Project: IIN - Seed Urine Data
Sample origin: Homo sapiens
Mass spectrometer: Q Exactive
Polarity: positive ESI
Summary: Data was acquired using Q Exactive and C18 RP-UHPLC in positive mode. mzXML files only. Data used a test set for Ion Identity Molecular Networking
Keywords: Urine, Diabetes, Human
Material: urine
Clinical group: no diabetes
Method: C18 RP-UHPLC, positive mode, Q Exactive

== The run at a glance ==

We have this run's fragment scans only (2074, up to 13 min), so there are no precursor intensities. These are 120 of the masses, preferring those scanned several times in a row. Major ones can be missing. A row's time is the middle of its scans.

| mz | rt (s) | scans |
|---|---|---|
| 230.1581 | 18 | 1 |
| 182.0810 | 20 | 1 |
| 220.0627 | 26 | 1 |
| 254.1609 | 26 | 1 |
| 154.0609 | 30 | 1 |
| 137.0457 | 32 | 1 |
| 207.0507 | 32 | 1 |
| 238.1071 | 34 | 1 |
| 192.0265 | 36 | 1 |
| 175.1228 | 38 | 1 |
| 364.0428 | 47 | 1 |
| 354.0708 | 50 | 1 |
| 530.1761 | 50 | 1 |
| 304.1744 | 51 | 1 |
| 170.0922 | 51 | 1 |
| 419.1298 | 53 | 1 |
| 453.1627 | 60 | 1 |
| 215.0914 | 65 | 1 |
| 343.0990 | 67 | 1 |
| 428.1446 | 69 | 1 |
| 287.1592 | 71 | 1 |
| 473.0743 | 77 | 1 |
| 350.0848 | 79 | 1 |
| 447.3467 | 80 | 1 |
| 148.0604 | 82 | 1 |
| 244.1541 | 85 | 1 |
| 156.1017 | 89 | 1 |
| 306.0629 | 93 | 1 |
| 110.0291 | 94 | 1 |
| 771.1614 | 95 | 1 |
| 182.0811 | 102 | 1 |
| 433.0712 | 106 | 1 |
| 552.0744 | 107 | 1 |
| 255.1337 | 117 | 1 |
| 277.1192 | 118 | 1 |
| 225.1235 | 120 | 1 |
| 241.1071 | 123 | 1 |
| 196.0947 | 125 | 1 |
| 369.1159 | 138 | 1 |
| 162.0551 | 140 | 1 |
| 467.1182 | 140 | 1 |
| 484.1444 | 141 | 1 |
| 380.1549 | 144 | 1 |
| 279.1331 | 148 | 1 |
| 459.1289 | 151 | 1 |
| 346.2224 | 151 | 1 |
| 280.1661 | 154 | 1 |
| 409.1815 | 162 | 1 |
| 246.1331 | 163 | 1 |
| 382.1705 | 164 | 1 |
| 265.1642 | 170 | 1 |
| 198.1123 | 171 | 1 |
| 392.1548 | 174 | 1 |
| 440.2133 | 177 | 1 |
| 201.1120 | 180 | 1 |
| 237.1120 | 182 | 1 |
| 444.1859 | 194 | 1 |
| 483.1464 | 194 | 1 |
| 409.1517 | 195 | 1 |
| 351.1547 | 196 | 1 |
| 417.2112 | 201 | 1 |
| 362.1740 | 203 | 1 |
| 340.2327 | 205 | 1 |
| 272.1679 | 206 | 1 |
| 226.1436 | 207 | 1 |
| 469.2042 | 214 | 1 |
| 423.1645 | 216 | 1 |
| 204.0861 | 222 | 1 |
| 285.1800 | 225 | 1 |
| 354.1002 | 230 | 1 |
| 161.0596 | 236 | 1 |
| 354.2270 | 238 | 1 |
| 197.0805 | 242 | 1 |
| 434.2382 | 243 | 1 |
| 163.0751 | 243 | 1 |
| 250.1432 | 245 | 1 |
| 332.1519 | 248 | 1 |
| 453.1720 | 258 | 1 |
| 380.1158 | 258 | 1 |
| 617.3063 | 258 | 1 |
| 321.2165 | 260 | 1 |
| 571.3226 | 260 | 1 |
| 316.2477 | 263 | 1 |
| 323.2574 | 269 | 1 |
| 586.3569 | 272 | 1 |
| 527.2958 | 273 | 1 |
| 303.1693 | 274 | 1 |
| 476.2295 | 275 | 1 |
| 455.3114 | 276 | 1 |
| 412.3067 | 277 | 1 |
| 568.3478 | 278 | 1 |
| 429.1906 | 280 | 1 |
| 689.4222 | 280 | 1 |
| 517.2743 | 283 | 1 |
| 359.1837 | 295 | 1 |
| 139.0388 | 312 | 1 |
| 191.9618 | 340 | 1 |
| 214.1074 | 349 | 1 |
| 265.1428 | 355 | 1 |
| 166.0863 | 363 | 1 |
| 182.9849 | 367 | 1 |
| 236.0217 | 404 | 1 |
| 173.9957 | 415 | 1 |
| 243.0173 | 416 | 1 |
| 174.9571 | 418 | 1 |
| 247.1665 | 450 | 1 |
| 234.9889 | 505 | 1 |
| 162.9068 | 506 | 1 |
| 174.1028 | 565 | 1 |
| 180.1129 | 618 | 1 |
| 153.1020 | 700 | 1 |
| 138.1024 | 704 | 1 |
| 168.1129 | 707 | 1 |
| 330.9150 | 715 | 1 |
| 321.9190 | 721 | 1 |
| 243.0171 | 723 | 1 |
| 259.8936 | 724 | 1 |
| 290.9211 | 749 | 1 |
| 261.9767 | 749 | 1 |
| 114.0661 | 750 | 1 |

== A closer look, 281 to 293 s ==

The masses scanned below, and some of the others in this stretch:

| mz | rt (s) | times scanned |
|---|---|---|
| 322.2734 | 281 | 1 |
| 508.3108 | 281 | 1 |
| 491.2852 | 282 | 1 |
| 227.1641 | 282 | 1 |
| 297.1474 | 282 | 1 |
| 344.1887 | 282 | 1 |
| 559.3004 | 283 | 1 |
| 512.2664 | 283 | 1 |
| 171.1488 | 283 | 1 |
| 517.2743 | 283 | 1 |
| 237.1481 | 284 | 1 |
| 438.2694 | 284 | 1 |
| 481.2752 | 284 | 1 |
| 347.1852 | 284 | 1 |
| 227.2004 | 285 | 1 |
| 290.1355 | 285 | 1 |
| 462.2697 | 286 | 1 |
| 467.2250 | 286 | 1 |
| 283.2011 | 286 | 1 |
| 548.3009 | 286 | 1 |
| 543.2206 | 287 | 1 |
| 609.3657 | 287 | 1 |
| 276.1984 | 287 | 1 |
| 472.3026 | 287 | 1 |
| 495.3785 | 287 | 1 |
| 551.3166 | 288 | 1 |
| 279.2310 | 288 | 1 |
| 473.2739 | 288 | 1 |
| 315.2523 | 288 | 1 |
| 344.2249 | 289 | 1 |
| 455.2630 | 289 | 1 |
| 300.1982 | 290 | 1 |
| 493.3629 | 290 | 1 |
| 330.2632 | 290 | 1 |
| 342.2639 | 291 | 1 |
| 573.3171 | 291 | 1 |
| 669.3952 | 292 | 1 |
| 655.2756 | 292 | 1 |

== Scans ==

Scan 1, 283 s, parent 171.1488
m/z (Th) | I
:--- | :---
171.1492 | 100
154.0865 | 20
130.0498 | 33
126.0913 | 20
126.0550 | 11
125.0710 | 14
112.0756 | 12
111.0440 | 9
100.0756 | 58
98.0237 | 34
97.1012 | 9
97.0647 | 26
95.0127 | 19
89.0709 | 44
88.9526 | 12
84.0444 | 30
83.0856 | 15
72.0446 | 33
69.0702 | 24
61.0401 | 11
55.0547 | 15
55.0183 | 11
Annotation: Best ion formula, uncertain: C9H19N2O+. Confidence 0.61.
Assigned peaks:
  55.0183: C3H3O+
  55.0547: C4H7+
  69.0702: C5H9+
  72.0446: C3H6NO+ (loss of C6H13N)
  83.0856: C6H11+ (loss of C3H8N2O)
  84.0444: C4H6NO+ (loss of C5H13N)
  89.0709: C3H9N2O+ (loss of C6H10)
  97.0647: C6H9O+ (loss of C3H10N2)
  97.1012: C7H13+ (loss of C2H6N2O)
  100.0756: C5H10NO+ (loss of C4H9N)
  112.0756: C6H10NO+ (loss of C3H9N)
  126.0913: C7H12NO+ (loss of C2H7N)
  171.1492: C9H19N2O+ precursor

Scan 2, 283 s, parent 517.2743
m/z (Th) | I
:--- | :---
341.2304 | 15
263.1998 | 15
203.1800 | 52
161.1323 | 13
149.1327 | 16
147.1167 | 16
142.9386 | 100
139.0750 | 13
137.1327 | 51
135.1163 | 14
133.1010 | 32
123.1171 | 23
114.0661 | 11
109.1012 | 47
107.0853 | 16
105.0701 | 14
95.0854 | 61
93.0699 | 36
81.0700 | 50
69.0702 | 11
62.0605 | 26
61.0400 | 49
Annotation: Best ion formula, uncertain: C24H41N2O10+. This ion alone may not settle the call. Confidence 0.73.
Assigned peaks:
  62.0605: C2H8NO+
  69.0702: C5H9+
  81.0700: C6H9+
  93.0699: C7H9+
  95.0854: C7H11+
  105.0701: C8H9+
  107.0853: C8H11+
  109.1012: C8H13+
  123.1171: C9H15+
  133.1010: C10H13+
  135.1163: C10H15+
  137.1327: C10H17+
  139.0750: C8H11O2+
  147.1167: C11H15+
  149.1327: C11H17+
  161.1323: C12H17+
  203.1800: C15H23+
  263.1998: C17H27O2+
  341.2304: C19H33O5+

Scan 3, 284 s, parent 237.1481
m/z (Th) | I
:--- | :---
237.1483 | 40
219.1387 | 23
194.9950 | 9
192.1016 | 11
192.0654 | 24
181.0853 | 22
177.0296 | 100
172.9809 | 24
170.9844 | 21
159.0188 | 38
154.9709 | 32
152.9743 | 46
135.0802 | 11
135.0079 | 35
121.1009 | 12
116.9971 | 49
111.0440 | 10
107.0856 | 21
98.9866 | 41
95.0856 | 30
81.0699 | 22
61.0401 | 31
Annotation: Best ion formula, uncertain: C14H21O3+. Some main peaks are unassigned, so the spectrum may be mixed.

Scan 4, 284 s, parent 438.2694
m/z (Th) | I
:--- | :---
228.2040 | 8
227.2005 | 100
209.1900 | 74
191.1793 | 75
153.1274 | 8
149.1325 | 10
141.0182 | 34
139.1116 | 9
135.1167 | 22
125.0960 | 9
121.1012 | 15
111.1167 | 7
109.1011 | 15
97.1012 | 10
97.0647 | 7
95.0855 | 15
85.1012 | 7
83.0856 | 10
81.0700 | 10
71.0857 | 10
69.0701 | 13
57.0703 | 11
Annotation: C20H40NO9+; most likely C20H36O9 as [M+NH4]+. No structure assigned. Confidence 0.99. Class: Fatty Acyls.
Assigned peaks:
  57.0703: C4H9+
  69.0701: C5H9+
  71.0857: C5H11+
  81.0700: C6H9+
  83.0856: C6H11+
  85.1012: C6H13+
  95.0855: C7H11+
  97.0647: C6H9O+
  97.1012: C7H13+
  109.1011: C8H13+
  111.1167: C8H15+
  121.1012: C9H13+
  125.0960: C8H13O+
  135.1167: C10H15+
  139.1116: C9H15O+
  141.0182: C6H5O4+
  149.1325: C11H17+
  153.1274: C10H17O+
  191.1793: C14H23+
  209.1900: C14H25O+
  227.2005: C14H27O2+

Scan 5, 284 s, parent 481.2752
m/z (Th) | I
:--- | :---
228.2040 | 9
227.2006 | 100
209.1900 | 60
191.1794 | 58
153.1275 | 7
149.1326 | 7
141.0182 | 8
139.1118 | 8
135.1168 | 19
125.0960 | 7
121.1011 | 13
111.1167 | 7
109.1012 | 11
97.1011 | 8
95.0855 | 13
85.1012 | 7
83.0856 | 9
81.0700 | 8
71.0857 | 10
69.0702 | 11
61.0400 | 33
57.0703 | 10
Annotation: Tentative formulas, best first: C21H41N2O10+ 0.57. If C21H41N2O10+: peaks explained: 227.2006 C14H27O2+, 209.1900 C14H25O+, 191.1794 C14H23+, 153.1275 C10H17O+, 149.1326 C11H17+, 141.0182 C6H5O4+, 139.1118 C9H15O+, 135.1168 C10H15+, 125.0960 C8H13O+, 121.1011 C9H13+, 111.1167 C8H15+, 109.1012 C8H13+, 97.1011 C7H13+, 95.0855 C7H11+, 85.1012 C6H13+, 83.0856 C6H11+, 81.0700 C6H9+, 71.0857 C5H11+, 69.0702 C5H9+, 57.0703 C4H9+. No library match.

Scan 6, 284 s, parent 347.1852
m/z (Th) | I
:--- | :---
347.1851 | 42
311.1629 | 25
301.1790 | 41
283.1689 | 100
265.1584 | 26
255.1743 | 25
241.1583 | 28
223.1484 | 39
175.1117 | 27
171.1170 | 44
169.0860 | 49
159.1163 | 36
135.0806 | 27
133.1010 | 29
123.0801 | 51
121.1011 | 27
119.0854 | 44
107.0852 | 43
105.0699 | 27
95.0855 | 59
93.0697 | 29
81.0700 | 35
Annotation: Ion formula C20H27O5+; adduct and structure open. Confidence 1.00.
Assigned peaks:
  81.0700: C6H9+
  93.0697: C7H9+
  95.0855: C7H11+
  105.0699: C8H9+
  107.0852: C8H11+
  119.0854: C9H11+
  121.1011: C9H13+
  123.0801: C8H11O+
  133.1010: C10H13+
  135.0806: C9H11O+
  159.1163: C12H15+
  169.0860: C9H13O3+
  171.1170: C13H15+
  175.1117: C12H15O+
  223.1484: C17H19+
  241.1583: C17H21O+
  255.1743: C18H23O+ (loss of C2H4O4)
  265.1584: C19H21O+
  283.1689: C19H23O2+ (loss of CH2O2 + H2O)
  301.1790: C19H25O3+ (loss of CH2O2)
  311.1629: C20H23O3+ (loss of 2 H2O)
  347.1851: C20H27O5+ precursor

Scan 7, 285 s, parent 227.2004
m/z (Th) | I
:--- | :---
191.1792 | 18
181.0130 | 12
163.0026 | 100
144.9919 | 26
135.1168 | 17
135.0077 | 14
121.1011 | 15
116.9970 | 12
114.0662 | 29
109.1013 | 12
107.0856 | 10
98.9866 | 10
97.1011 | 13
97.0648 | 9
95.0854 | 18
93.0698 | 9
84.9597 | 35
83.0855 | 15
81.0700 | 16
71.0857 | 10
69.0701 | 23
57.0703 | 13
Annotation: Ion formula C14H27O2+; adduct and structure open. A better scan would help confirm this. Some main peaks are unassigned, so the spectrum may be mixed.

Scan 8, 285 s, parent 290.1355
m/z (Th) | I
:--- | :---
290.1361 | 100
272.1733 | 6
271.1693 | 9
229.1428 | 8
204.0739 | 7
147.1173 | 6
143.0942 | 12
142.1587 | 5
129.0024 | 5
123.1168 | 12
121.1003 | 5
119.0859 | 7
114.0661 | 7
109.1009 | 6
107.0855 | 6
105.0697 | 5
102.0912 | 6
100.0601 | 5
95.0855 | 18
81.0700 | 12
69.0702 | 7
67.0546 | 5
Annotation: Best ion formula, uncertain: C14H21NNaO4+. Confidence 0.51.
Assigned peaks:
  67.0546: C5H7+
  69.0702: C5H9+
  81.0700: C6H9+
  95.0855: C7H11+
  102.0912: C5H12NO+
  105.0697: C8H9+
  107.0855: C8H11+
  109.1009: C8H13+
  119.0859: C9H11+
  121.1003: C9H13+
  123.1168: C9H15+
  147.1173: C11H15+
  290.1361: C14H21NNaO4+ precursor

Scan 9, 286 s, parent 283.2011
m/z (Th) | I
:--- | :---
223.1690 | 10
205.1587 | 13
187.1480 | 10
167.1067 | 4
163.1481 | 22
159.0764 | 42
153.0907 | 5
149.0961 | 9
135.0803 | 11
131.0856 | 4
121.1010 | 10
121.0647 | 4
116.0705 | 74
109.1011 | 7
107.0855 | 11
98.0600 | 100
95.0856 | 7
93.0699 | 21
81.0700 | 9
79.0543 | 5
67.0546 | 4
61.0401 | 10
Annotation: Best ion formula, uncertain: C15H27N2O3+. This spectrum alone may not be enough to confirm it. Confidence 0.54.
Assigned peaks:
  67.0546: C5H7+
  79.0543: C6H7+
  81.0700: C6H9+
  93.0699: C7H9+
  95.0856: C7H11+
  98.0600: C5H8NO+
  107.0855: C8H11+
  109.1011: C8H13+
  116.0705: C5H10NO2+
  121.1010: C9H13+
  131.0856: C10H11+
  135.0803: C9H11O+
  149.0961: C10H13O+
  153.0907: C9H13O2+
  159.0764: C6H11N2O3+
  163.1481: C12H19+
  167.1067: C10H15O2+
  187.1480: C14H19+
  205.1587: C14H21O+ (loss of CH6N2O2)
  223.1690: C14H23O2+ (loss of CH4N2O)

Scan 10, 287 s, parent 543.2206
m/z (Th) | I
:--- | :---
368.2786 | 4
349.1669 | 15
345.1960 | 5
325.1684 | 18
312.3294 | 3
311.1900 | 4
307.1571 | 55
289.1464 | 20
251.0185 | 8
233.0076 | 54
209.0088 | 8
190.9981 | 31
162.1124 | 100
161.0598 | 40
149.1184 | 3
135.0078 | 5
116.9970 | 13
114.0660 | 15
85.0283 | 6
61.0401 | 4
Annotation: By mass alone: 162.1124 C7H16NO3+, 114.0660 C4H8N3O+, 85.0283 C4H5O2+. No confident formula. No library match.

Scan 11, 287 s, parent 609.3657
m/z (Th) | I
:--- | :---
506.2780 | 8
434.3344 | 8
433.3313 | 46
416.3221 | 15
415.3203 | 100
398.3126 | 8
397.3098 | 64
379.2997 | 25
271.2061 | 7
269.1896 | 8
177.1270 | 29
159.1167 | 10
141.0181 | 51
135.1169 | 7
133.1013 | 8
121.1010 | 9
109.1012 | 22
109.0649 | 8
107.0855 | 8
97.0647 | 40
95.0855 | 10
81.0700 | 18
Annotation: C33H53O10+; most likely C33H52O10 as [M+H]+. No structure assigned. Confidence 0.88. Class: Steroids and steroid derivatives.
Assigned peaks:
  81.0700: C6H9+
  95.0855: C7H11+
  97.0647: C6H9O+
  107.0855: C8H11+
  109.0649: C7H9O+
  109.1012: C8H13+
  121.1010: C9H13+
  133.1013: C10H13+
  135.1169: C10H15+
  141.0181: C6H5O4+
  159.1167: C12H15+
  177.1270: C12H17O+
  269.1896: C19H25O+
  271.2061: C19H27O+
  379.2997: C27H39O+
  397.3098: C27H41O2+
  415.3203: C27H43O3+
  433.3313: C27H45O4+

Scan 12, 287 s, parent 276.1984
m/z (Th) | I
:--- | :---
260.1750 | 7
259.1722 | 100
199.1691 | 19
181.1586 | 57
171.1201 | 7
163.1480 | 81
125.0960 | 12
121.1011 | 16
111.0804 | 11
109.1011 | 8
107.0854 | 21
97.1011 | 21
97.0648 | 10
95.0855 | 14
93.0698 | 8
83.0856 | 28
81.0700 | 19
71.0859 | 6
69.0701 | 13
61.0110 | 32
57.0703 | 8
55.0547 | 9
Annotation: Precursor loses NH3 to 259.1722. Tentative formulas, best first: C14H30NO2S+ 0.86. The first would be C14H29NO2S as [M+H]+. If C14H30NO2S+: fragment formulas: 259.1722 C14H27O2S+, 199.1691 C12H23O2+, 181.1586 C12H21O+, 171.1201 C10H19S+, 163.1480 C12H19+, 125.0960 C8H13O+, 121.1011 C9H13+, 111.0804 C7H11O+, 109.1011 C8H13+, 107.0854 C8H11+, 97.1011 C7H13+, 97.0648 C6H9O+, 95.0855 C7H11+, 93.0698 C7H9+, 83.0856 C6H11+, 81.0700 C6H9+, 71.0859 C5H11+, 69.0701 C5H9+, 61.0110 C2H5S+, 57.0703 C4H9+, 55.0547 C4H7+. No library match.

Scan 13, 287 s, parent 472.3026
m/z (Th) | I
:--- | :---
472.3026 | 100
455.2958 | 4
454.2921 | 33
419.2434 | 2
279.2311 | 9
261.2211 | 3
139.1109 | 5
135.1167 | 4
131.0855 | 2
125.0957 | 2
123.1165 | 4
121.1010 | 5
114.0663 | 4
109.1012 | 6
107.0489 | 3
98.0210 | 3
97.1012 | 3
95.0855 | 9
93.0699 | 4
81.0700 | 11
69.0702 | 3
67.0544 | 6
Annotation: C26H43NNaO5+; most likely C26H43NO5 as [M+Na]+. No structure assigned. Confidence 0.94.
Assigned peaks:
  67.0544: C5H7+
  69.0702: C5H9+
  81.0700: C6H9+
  93.0699: C7H9+
  95.0855: C7H11+
  97.1012: C7H13+
  98.0210: C2H5NNaO2+
  107.0489: C7H7O+
  109.1012: C8H13+
  121.1010: C9H13+
  123.1165: C9H15+
  125.0957: C8H13O+
  131.0855: C10H11+
  135.1167: C10H15+
  139.1109: C9H15O+
  261.2211: C18H29O+
  279.2311: C18H31O2+
  454.2921: C26H41NNaO4+ (loss of H2O)
  472.3026: C26H43NNaO5+ precursor

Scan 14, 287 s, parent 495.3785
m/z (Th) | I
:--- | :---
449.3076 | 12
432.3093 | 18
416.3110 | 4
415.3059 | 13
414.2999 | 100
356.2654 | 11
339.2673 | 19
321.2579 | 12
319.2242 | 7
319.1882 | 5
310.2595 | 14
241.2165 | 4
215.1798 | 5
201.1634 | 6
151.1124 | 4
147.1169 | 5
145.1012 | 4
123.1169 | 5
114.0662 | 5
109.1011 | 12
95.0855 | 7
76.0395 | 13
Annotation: Best ion formula, uncertain: C28H51N2O5+. Confidence 0.73. Class: Steroids and steroid derivatives. A better scan would help confirm this.
Assigned peaks:
  76.0395: C2H6NO2+
  95.0855: C7H11+
  109.1011: C8H13+
  123.1169: C9H15+
  145.1012: C11H13+
  147.1169: C11H15+
  151.1124: C10H15O+
  201.1634: C15H21+
  215.1798: C16H23+
  241.2165: C15H29O2+
  414.2999: C26H40NO3+
  432.3093: C26H42NO4+

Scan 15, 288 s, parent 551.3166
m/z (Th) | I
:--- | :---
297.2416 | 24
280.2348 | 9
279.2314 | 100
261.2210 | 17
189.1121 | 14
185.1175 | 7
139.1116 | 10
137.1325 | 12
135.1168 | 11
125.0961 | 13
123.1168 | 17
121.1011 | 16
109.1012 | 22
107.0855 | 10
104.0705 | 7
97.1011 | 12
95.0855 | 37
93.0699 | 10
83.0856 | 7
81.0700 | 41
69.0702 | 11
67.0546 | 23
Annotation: Tentative formulas, best first: C25H47N2O11+ 0.73. If C25H47N2O11+: peaks explained: 297.2416 C18H33O3+, 279.2314 C18H31O2+, 261.2210 C18H29O+, 189.1121 C9H17O4+, 185.1175 C10H17O3+, 139.1116 C9H15O+, 137.1325 C10H17+, 135.1168 C10H15+, 125.0961 C8H13O+, 123.1168 C9H15+, 121.1011 C9H13+, 109.1012 C8H13+, 107.0855 C8H11+, 104.0705 C4H10NO2+, 97.1011 C7H13+, 95.0855 C7H11+, 93.0699 C7H9+, 83.0856 C6H11+, 81.0700 C6H9+, 69.0702 C5H9+, 67.0546 C5H7+. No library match.

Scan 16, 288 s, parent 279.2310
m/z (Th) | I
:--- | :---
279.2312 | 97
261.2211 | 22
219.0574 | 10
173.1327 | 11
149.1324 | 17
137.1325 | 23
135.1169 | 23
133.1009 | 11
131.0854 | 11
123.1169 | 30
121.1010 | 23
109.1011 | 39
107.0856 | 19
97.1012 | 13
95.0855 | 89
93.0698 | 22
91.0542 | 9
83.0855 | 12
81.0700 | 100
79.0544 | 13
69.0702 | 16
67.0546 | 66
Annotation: Ion formula C18H31O2+; adduct and structure open. Confidence 1.00. Class: Fatty Acyls.
Assigned peaks:
  67.0546: C5H7+
  69.0702: C5H9+
  79.0544: C6H7+
  81.0700: C6H9+
  83.0855: C6H11+
  91.0542: C7H7+
  93.0698: C7H9+
  95.0855: C7H11+
  97.1012: C7H13+
  107.0856: C8H11+
  109.1011: C8H13+
  121.1010: C9H13+
  123.1169: C9H15+
  131.0854: C10H11+
  133.1009: C10H13+
  135.1169: C10H15+
  137.1325: C10H17+
  149.1324: C11H17+
  261.2211: C18H29O+ (loss of H2O)
  279.2312: C18H31O2+ precursor

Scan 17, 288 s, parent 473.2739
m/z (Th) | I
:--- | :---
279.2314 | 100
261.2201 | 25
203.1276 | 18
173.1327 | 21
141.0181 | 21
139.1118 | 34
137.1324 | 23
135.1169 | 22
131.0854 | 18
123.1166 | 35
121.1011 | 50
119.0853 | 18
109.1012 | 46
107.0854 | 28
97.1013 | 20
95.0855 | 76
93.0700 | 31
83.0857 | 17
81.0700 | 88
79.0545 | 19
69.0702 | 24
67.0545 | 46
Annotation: Best ion formula, uncertain: C24H41O9+. Confidence 0.64.
Assigned peaks:
  67.0545: C5H7+
  69.0702: C5H9+
  79.0545: C6H7+
  81.0700: C6H9+
  83.0857: C6H11+
  93.0700: C7H9+
  95.0855: C7H11+
  97.1013: C7H13+
  107.0854: C8H11+
  109.1012: C8H13+
  119.0853: C9H11+
  121.1011: C9H13+
  123.1166: C9H15+
  131.0854: C10H11+
  135.1169: C10H15+
  137.1324: C10H17+
  139.1118: C9H15O+
  141.0181: C6H5O4+
  173.1327: C13H17+
  203.1276: C10H19O4+
  261.2201: C18H29O+
  279.2314: C18H31O2+

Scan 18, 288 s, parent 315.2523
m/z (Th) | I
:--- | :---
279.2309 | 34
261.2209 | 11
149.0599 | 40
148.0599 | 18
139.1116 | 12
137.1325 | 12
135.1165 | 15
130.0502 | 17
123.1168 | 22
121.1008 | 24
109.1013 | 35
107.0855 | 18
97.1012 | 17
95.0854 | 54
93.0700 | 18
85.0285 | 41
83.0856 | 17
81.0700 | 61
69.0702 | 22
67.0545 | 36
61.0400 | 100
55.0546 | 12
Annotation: C18H35O4+; most likely C18H34O4 as [M+H]+. No structure assigned. Confidence 0.80.
Assigned peaks:
  55.0546: C4H7+
  67.0545: C5H7+
  69.0702: C5H9+
  81.0700: C6H9+
  83.0856: C6H11+
  85.0285: C4H5O2+
  93.0700: C7H9+
  95.0854: C7H11+
  97.1012: C7H13+
  107.0855: C8H11+
  109.1013: C8H13+
  121.1008: C9H13+
  123.1168: C9H15+
  135.1165: C10H15+
  137.1325: C10H17+
  139.1116: C9H15O+
  261.2209: C18H29O+ (loss of 3 H2O)
  279.2309: C18H31O2+ (loss of 2 H2O)

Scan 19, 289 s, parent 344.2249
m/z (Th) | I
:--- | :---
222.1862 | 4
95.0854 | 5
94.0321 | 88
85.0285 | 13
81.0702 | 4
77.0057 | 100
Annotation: Ion formula C18H34NO3S+; adduct and structure open. Confidence 0.93.
Assigned peaks:
  77.0057: C2H5OS+
  85.0285: C4H5O2+
  94.0321: C2H8NOS+
  95.0854: C7H11+
  222.1862: C14H24NO+

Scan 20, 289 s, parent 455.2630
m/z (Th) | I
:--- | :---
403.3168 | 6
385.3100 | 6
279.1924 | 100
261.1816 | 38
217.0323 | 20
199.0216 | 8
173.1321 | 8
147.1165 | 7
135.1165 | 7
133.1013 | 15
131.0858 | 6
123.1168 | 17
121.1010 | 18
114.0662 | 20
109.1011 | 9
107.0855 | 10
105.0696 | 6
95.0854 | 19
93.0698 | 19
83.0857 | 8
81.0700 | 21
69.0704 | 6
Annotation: Ion formula C24H39O8+; adduct and structure open. A better scan would help confirm this.

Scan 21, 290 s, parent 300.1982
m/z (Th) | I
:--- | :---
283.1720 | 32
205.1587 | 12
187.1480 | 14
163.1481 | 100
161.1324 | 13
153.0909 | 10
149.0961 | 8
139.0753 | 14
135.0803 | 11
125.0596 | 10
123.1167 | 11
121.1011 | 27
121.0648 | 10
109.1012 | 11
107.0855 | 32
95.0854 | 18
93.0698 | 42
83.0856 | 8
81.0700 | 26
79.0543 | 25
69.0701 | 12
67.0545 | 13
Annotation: Ion formula C16H30NO2S+; adduct and structure open. Confidence 0.93.
Assigned peaks:
  67.0545: C5H7+
  69.0701: C5H9+
  79.0543: C6H7+
  81.0700: C6H9+
  83.0856: C6H11+
  93.0698: C7H9+
  95.0854: C7H11+
  107.0855: C8H11+
  109.1012: C8H13+
  121.0648: C8H9O+
  121.1011: C9H13+
  123.1167: C9H15+
  125.0596: C7H9O2+
  135.0803: C9H11O+
  139.0753: C8H11O2+
  149.0961: C10H13O+
  153.0909: C9H13O2+
  161.1324: C12H17+
  163.1481: C12H19+
  187.1480: C14H19+
  205.1587: C14H21O+
  283.1720: C16H27O2S+ (loss of NH3)

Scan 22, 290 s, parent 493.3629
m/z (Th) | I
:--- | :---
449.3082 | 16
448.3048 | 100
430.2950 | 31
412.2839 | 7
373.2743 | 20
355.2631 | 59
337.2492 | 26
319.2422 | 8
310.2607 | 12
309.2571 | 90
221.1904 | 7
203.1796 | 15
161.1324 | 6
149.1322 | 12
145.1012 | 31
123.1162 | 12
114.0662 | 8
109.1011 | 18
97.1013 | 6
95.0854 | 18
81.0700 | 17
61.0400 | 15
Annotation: C28H49N2O5+; most likely C28H45NO5 as [M+NH4]+. No structure assigned. Confidence 0.78.
Assigned peaks:
  81.0700: C6H9+
  95.0854: C7H11+
  97.1013: C7H13+
  109.1011: C8H13+
  123.1162: C9H15+
  145.1012: C11H13+
  149.1322: C11H17+
  161.1324: C12H17+
  203.1796: C15H23+
  221.1904: C15H25O+
  337.2492: C19H33N2O3+
  373.2743: C24H37O3+
  412.2839: C26H38NO3+
  430.2950: C26H40NO4+
  448.3048: C26H42NO5+ (loss of C2H7N)

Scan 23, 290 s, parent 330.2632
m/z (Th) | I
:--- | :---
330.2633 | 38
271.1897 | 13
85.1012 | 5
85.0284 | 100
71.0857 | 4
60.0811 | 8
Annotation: Fragments are those of a acylcarnitine. Mass fits CAR 11:0, C18H35NO4, as [M+H]+. The spectrum gives chain length, not branching or attachment site.
Assigned peaks:
  60.0811: C3H10N+
  71.0857: C5H11+
  85.0284: C4H5O2+
  85.1012: C6H13+
  271.1897: C15H27O4+ (loss of C3H9N)
  330.2633: C18H36NO4+ precursor

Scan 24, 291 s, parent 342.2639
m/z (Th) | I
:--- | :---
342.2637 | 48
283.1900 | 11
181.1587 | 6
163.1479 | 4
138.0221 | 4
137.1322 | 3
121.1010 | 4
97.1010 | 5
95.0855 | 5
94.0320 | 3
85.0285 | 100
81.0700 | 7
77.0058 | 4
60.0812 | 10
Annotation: acylcarnitine; CAR 12:1; C19H35NO4; [M+H]+.
Assigned peaks:
  60.0812: C3H10N+
  81.0700: C6H9+
  85.0285: C4H5O2+
  95.0855: C7H11+
  97.1010: C7H13+
  163.1479: C12H19+
  181.1587: C12H21O+
  283.1900: C16H27O4+ (loss of C3H9N)
  342.2637: C19H36NO4+ precursor

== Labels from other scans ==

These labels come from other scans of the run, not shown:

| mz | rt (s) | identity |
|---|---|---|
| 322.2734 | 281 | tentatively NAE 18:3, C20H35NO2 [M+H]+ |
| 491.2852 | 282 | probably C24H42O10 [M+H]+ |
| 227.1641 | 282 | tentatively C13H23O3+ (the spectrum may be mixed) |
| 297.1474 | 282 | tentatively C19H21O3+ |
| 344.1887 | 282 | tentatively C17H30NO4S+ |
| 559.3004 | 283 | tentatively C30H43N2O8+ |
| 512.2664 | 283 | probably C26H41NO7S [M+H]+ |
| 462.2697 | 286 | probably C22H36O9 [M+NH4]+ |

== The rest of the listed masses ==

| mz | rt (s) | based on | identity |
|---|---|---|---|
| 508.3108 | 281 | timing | probably [M+NH4]+ of the molecule that gives 491.2852 (C24H42O10) |
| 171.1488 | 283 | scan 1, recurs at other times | tentatively C9H19N2O+ (perhaps background, or a peak's tail) |
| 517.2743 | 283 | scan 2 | tentatively C24H41N2O10+ |
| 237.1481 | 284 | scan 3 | tentatively C14H21O3+ (the spectrum may be mixed) |
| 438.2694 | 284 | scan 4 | probably C20H36O9 [M+NH4]+ |
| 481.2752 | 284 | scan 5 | unassigned |
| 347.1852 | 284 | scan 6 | C20H27O5+ |
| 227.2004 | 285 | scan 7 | probably C14H27O2+ (the spectrum may be mixed) |
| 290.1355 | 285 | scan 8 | tentatively C14H21NNaO4+ |
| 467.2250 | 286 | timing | probably [M+Na]+ of the molecule that gives 462.2697 (C22H36O9) |
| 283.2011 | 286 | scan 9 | tentatively C15H27N2O3+ |
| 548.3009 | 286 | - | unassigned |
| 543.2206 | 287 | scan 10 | unassigned |
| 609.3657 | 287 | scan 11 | probably C33H52O10 [M+H]+ |
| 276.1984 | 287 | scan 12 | unassigned |
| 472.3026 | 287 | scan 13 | probably C26H43NO5 [M+Na]+ |
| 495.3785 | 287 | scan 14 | tentatively C28H51N2O5+ |
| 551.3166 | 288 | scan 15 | unassigned |
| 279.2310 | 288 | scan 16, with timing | probably [M+H-2H2O]+ of the molecule that gives 315.2523 (C18H34O4) |
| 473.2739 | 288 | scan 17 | tentatively C24H41O9+ |
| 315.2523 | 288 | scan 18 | probably C18H34O4 [M+H]+ |
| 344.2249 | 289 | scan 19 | C18H34NO3S+ |
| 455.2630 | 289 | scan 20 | probably C24H39O8+ |
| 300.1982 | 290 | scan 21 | C16H30NO2S+ |
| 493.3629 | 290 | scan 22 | probably C28H45NO5 [M+NH4]+ |
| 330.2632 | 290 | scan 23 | CAR 11:0, C18H35NO4 [M+H]+ |
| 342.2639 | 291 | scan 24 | CAR 12:1, C19H35NO4 [M+H]+ |
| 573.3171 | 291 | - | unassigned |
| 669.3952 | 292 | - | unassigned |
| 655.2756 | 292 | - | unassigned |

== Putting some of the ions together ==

- At 282 s, 2 masses probably come from one molecule, C24H42O10: 491.2852 [M+H]+ and 508.3108 [M+NH4]+.
- At 286 s, 2 masses probably come from one molecule, C22H36O9: 462.2697 [M+NH4]+ and 467.2250 [M+Na]+.
- At 288 s, 2 masses probably come from one molecule, C18H34O4: 315.2523 [M+H]+ and 279.2310 [M+H-2H2O]+.